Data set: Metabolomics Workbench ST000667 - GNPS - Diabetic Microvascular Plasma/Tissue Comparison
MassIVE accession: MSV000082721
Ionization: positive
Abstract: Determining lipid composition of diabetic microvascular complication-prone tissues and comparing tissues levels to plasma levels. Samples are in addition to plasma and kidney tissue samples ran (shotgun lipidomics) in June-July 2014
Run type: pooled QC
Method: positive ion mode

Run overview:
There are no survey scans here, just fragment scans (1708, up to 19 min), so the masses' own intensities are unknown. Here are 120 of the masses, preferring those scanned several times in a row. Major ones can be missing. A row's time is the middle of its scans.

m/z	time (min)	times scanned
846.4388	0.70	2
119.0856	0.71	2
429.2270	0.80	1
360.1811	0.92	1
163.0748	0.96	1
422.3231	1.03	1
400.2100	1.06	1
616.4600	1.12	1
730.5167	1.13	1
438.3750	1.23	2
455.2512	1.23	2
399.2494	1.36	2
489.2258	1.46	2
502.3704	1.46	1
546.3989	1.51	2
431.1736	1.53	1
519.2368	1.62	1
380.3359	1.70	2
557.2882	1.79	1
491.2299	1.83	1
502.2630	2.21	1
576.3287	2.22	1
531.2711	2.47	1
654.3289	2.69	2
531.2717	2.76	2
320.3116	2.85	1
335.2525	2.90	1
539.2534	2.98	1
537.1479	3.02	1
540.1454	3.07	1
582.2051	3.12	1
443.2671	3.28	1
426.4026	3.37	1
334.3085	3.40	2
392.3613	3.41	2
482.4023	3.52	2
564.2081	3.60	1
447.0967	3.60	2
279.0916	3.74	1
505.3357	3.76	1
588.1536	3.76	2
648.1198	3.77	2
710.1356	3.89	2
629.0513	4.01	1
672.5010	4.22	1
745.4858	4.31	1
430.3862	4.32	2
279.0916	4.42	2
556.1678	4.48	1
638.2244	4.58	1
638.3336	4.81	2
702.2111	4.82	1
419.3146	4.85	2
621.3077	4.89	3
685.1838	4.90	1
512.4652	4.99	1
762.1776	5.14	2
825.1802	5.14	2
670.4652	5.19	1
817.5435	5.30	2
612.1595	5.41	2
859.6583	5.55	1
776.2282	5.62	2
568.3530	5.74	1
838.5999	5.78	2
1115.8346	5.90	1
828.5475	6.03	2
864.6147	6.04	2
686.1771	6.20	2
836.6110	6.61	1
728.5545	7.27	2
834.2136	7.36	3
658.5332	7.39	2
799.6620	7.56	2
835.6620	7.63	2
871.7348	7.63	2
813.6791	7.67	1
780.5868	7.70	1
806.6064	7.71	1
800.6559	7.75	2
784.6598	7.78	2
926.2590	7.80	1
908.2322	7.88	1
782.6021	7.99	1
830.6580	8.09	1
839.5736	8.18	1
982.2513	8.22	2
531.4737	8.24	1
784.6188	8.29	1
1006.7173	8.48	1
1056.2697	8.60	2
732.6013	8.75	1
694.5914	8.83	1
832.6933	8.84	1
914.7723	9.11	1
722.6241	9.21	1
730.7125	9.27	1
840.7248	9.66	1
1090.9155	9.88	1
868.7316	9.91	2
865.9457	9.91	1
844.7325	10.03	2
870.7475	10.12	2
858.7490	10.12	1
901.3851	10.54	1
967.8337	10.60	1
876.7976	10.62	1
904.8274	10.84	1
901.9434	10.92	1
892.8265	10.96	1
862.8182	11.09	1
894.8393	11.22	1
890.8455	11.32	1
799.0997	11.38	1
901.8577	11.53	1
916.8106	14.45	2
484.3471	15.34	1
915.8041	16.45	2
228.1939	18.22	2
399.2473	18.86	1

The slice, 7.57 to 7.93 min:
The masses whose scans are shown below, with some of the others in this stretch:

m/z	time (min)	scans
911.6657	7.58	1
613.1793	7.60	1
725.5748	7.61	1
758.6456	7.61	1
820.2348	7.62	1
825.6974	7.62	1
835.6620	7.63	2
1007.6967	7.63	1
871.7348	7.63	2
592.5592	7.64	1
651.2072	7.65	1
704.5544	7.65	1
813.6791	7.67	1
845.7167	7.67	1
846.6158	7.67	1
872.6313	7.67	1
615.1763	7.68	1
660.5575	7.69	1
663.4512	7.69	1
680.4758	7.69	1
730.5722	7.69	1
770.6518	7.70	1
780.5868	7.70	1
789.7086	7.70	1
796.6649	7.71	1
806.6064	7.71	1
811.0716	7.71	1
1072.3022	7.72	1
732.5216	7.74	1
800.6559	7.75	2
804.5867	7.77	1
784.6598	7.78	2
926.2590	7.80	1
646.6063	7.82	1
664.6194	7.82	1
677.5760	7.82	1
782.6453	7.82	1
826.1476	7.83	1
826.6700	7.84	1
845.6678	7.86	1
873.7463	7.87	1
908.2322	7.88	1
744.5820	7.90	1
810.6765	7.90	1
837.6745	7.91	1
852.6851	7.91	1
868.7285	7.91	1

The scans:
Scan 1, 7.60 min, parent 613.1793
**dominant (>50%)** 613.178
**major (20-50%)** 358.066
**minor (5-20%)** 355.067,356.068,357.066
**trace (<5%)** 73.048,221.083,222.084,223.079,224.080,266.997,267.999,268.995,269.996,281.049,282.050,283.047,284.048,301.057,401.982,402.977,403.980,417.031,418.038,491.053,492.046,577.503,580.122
Candidate ion formulas, none certain: C19H38N2O18P+ 0.14.

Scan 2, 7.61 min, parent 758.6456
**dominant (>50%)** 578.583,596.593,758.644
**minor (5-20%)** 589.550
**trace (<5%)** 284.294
Probably HexCer 38:0;O2, C44H87NO8, as [M+H]+. Estimated probability 0.85.
Peak assignments:
758.644 = C44H88NO8+ (precursor)
596.593 = C38H78NO3+
578.583 = C38H76NO2+
284.294 = C18H38NO+

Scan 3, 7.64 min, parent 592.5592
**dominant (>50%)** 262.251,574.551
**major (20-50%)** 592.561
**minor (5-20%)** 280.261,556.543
A weak lead: Cer 38:2;O2, C38H73NO3, [M+H]+. Estimated probability 0.59.
Peak assignments:
592.561 = C38H74NO3+ (precursor)
574.551 = C38H72NO2+
556.543 = C38H70NO+
280.261 = C18H34NO+
262.251 = C18H32N+

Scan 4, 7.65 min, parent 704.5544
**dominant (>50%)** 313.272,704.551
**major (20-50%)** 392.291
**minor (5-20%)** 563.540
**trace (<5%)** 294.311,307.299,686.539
Level 3: C39H78NO7P | [M+H]+ | PE O-34:1 or isomer. Compound class: ether phosphatidylethanolamine.
Peak assignments:
704.551 = C39H79NO7P+ (precursor)
392.291 = C20H43NO4P+
313.272 = C19H37O3+

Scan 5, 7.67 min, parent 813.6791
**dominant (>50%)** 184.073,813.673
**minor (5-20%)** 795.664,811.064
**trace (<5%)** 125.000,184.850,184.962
sphingomyelin; SM 42:2;O2; C47H93N2O6P; [M+H]+. Only the total of carbons and double bonds is known.
Peak assignments:
184.073 = C5H15NO4P+
125.000 = C2H6O4P+

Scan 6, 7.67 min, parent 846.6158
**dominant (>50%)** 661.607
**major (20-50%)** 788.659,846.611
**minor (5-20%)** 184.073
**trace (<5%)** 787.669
Level 3: PS 40:1 | C46H88NO10P | [M+H]+. Only the total of carbons and double bonds is known.

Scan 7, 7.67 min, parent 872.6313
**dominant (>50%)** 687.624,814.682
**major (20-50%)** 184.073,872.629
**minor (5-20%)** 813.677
Level 3: PS 42:2 | C48H90NO10P | [M+H]+.

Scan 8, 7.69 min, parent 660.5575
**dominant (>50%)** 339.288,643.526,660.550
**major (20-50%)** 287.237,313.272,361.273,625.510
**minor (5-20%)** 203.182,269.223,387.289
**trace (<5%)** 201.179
Ion C41H74NO5+, likely [M+NH4]+ of C41H70O5; structure open. Estimated probability 0.98. Class: Glycerolipids.
Peak assignments:
660.550 = C41H74NO5+ (precursor)
643.526 = C41H71O5+
387.289 = C25H39O3+
361.273 = C23H37O3+
339.288 = C21H39O3+
313.272 = C19H37O3+
287.237 = C20H31O+

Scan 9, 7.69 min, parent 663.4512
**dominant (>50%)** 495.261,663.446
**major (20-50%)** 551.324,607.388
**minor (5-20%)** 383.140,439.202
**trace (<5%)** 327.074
[M+H]+ of Tris(2,4-di-tert-butylphenyl)phosphate (C42H63O4P); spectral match. CC(C)(C)c1ccc(OP(=O)(Oc2ccc(C(C)(C)C)cc2C(C)(C)C)Oc2ccc(C(C)(C)C)cc2C(C)(C)C)c(C(C)(C)C)c1. Class: Organic phosphoric acids and derivatives.
Peak assignments:
663.446 = C42H64O4P+ (precursor)
607.388 = C38H56O4P+
551.324 = C34H48O4P+
439.202 = C26H32O4P+
383.140 = C22H24O4P+

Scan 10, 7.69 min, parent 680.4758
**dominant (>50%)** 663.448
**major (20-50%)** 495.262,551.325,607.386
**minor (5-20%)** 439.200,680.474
Elutes with scan 9, and together they fit one molecule, C42H63O4P, as [M+H]+ there and [M+NH4]+ here. The ion is then C42H67NO4P+.

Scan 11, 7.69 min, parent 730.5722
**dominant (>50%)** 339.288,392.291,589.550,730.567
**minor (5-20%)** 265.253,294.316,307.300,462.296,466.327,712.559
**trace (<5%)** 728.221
Level 3: C41H80NO7P | [M+H]+ | PE O-36:2 or isomer. Class: ether phosphatidylethanolamine.
Peak assignments:
730.567 = C41H81NO7P+ (precursor)
462.296 = C23H45NO6P+
392.291 = C20H43NO4P+
339.288 = C21H39O3+
307.300 = C21H39O+
294.316 = C20H40N+
265.253 = C18H33O+

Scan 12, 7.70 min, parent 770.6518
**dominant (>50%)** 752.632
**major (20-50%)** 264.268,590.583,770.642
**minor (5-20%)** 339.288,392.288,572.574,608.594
The ion is C45H88NO8+.

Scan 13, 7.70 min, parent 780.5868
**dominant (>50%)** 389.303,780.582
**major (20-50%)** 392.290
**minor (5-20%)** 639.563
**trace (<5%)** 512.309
C45H82NO7P, seen as [M+H]+: PE O-40:5.
Peak assignments:
780.582 = C45H83NO7P+ (precursor)
389.303 = C25H41O3+

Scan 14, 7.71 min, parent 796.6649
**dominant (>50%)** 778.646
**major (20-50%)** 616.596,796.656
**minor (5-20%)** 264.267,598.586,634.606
The ion is C47H90NO8+.

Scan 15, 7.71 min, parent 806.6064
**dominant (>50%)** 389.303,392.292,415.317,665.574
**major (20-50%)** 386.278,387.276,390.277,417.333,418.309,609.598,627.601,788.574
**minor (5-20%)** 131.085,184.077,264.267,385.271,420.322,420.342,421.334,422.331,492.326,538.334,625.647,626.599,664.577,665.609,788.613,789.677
Ion formula probably C47H85NO7P+. This scan alone may not settle the call. Estimated probability 0.74.
Peak assignments:
664.577 = C41H79NO3P+
609.598 = C43H77O+
492.326 = C28H47NO4P+
417.333 = C27H45O3+
389.303 = C25H41O3+
264.267 = C18H34N+
131.085 = C10H11+

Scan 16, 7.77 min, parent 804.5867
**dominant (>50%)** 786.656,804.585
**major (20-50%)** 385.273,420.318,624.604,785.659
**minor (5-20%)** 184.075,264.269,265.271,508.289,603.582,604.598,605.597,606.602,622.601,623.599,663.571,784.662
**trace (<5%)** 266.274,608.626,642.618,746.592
The ion is C47H83NO7P+.

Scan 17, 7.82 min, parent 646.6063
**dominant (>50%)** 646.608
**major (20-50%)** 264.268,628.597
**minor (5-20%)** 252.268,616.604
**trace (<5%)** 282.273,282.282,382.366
Lipid: Cer 18:1;O2/24:2 (C42H79NO3, [M+H]+).
Peak assignments:
646.608 = C42H80NO3+ (precursor)
628.597 = C42H78NO2+
616.604 = C41H78NO2+
382.366 = C24H48NO2+
264.268 = C18H34N+
252.268 = C17H34N+

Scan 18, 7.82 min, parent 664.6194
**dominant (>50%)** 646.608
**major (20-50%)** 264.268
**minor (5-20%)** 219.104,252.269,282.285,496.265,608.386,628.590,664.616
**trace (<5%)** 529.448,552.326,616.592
Ion formula probably C42H82NO4+. This ion alone may not settle the call. Estimated probability 0.75.
Peak assignments:
664.616 = C42H82NO4+ (precursor)
646.608 = C42H80NO3+
264.268 = C18H34N+
252.269 = C17H34N+

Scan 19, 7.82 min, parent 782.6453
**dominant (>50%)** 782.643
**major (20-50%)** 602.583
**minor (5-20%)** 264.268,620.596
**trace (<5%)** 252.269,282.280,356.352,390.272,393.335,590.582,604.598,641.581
hexosylceramide; HexCer 18:1;O2/22:1; C46H87NO8; [M+H]+. Double-bond positions are not determined.
Peak assignments:
782.643 = C46H88NO8+ (precursor)
641.581 = C43H77O3+
620.596 = C40H78NO3+
604.598 = C40H78NO2+
602.583 = C40H76NO2+
590.582 = C39H76NO2+
393.335 = C25H45O3+
356.352 = C22H46NO2+
282.280 = C18H36NO+
264.268 = C18H34N+
252.269 = C17H34N+

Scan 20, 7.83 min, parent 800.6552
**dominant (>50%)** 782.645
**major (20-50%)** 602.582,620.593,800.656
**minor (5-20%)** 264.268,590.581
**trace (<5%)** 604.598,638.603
Ion C46H90NO9+, likely [M+H]+ of C46H89NO9; structure open. Estimated probability 1.00. Class: Fatty Acyls.
Peak assignments:
800.656 = C46H90NO9+ (precursor)
782.645 = C46H88NO8+
638.603 = C40H80NO4+
620.593 = C40H78NO3+
604.598 = C40H78NO2+
602.582 = C40H76NO2+
264.268 = C18H34N+

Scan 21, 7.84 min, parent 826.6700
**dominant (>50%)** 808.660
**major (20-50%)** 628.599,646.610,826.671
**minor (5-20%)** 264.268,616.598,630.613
Ion C48H92NO9+, likely [M+H]+ of C48H91NO9; structure open. Estimated probability 0.99.
Peak assignments:
826.671 = C48H92NO9+ (precursor)
808.660 = C48H90NO8+
646.610 = C42H80NO3+
630.613 = C42H80NO2+
616.598 = C41H78NO2+
264.268 = C18H34N+

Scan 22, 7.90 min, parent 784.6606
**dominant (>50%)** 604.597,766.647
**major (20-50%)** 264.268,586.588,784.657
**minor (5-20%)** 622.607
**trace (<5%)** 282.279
The ion is C46H90NO8+. Estimated probability 1.00. Class: Sphingolipids.
Peak assignments:
784.657 = C46H90NO8+ (precursor)
604.597 = C40H78NO2+
586.588 = C40H76NO+
282.279 = C18H36NO+
264.268 = C18H34N+

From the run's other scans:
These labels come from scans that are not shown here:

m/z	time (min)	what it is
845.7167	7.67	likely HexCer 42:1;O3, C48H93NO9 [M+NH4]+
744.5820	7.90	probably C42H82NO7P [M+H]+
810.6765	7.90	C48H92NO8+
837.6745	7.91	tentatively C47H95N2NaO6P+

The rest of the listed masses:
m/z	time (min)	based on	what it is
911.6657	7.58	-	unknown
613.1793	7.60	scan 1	unknown
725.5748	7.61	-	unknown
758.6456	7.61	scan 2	likely HexCer 38:0;O2, C44H87NO8 [M+H]+
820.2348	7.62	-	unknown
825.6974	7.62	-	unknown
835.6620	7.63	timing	probably [M+Na]+ of the molecule that gives 813.6791 (SM 42:2;O2)
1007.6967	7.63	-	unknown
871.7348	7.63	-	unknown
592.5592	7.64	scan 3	tentatively Cer 38:2;O2, C38H73NO3 [M+H]+
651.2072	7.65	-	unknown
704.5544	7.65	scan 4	tentatively PE O-34:1 or an isomer, C39H78NO7P [M+H]+
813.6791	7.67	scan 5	SM 42:2;O2, C47H93N2O6P [M+H]+
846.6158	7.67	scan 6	PS 40:1, C46H88NO10P [M+H]+
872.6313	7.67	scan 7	PS 42:2, C48H90NO10P [M+H]+
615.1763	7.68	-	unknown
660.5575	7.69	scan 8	probably C41H70O5 [M+NH4]+
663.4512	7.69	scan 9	putatively Tris(2,4-di-tert-butylphenyl)phosphate, C42H63O4P [M+H]+, usually a lab contaminant
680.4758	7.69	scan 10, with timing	probably [M+NH4]+ of the molecule that gives 663.4512 (putatively Tris(2,4-di-tert-butylphenyl)phosphate), usually a lab contaminant
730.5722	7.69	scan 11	tentatively PE O-36:2 or an isomer, C41H80NO7P [M+H]+
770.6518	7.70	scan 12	probably C45H88NO8+
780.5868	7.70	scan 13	putatively PE O-40:5, C45H82NO7P [M+H]+
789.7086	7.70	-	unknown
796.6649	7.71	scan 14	probably C47H90NO8+
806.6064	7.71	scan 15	tentatively C47H85NO7P+
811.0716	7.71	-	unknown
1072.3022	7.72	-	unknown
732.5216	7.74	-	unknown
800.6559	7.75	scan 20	probably C46H89NO9 [M+H]+
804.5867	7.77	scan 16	probably C47H83NO7P+
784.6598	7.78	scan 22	C46H90NO8+
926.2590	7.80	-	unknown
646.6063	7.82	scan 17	Cer 18:1;O2/24:2, C42H79NO3 [M+H]+
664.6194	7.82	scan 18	tentatively C42H82NO4+
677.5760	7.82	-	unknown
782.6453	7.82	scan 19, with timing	HexCer 18:1;O2/22:1, C46H87NO8 [M+H]+, though it may just be [M+H-H2O]+ of the molecule that gives 800.6559 (C46H89NO9)
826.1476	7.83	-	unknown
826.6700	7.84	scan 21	probably C48H91NO9 [M+H]+
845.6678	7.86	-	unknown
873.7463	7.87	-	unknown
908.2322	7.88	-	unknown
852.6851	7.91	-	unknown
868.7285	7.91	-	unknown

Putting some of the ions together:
- At 7.67 min, 2 masses probably come from one molecule, SM 42:2;O2 (C47H93N2O6P): 813.6791 [M+H]+ and 835.6620 [M+Na]+.
- At 7.69 min, 2 masses probably come from one molecule, putatively Tris(2,4-di-tert-butylphenyl)phosphate (C42H63O4P), usually a lab contaminant: 663.4512 [M+H]+ and 680.4758 [M+NH4]+.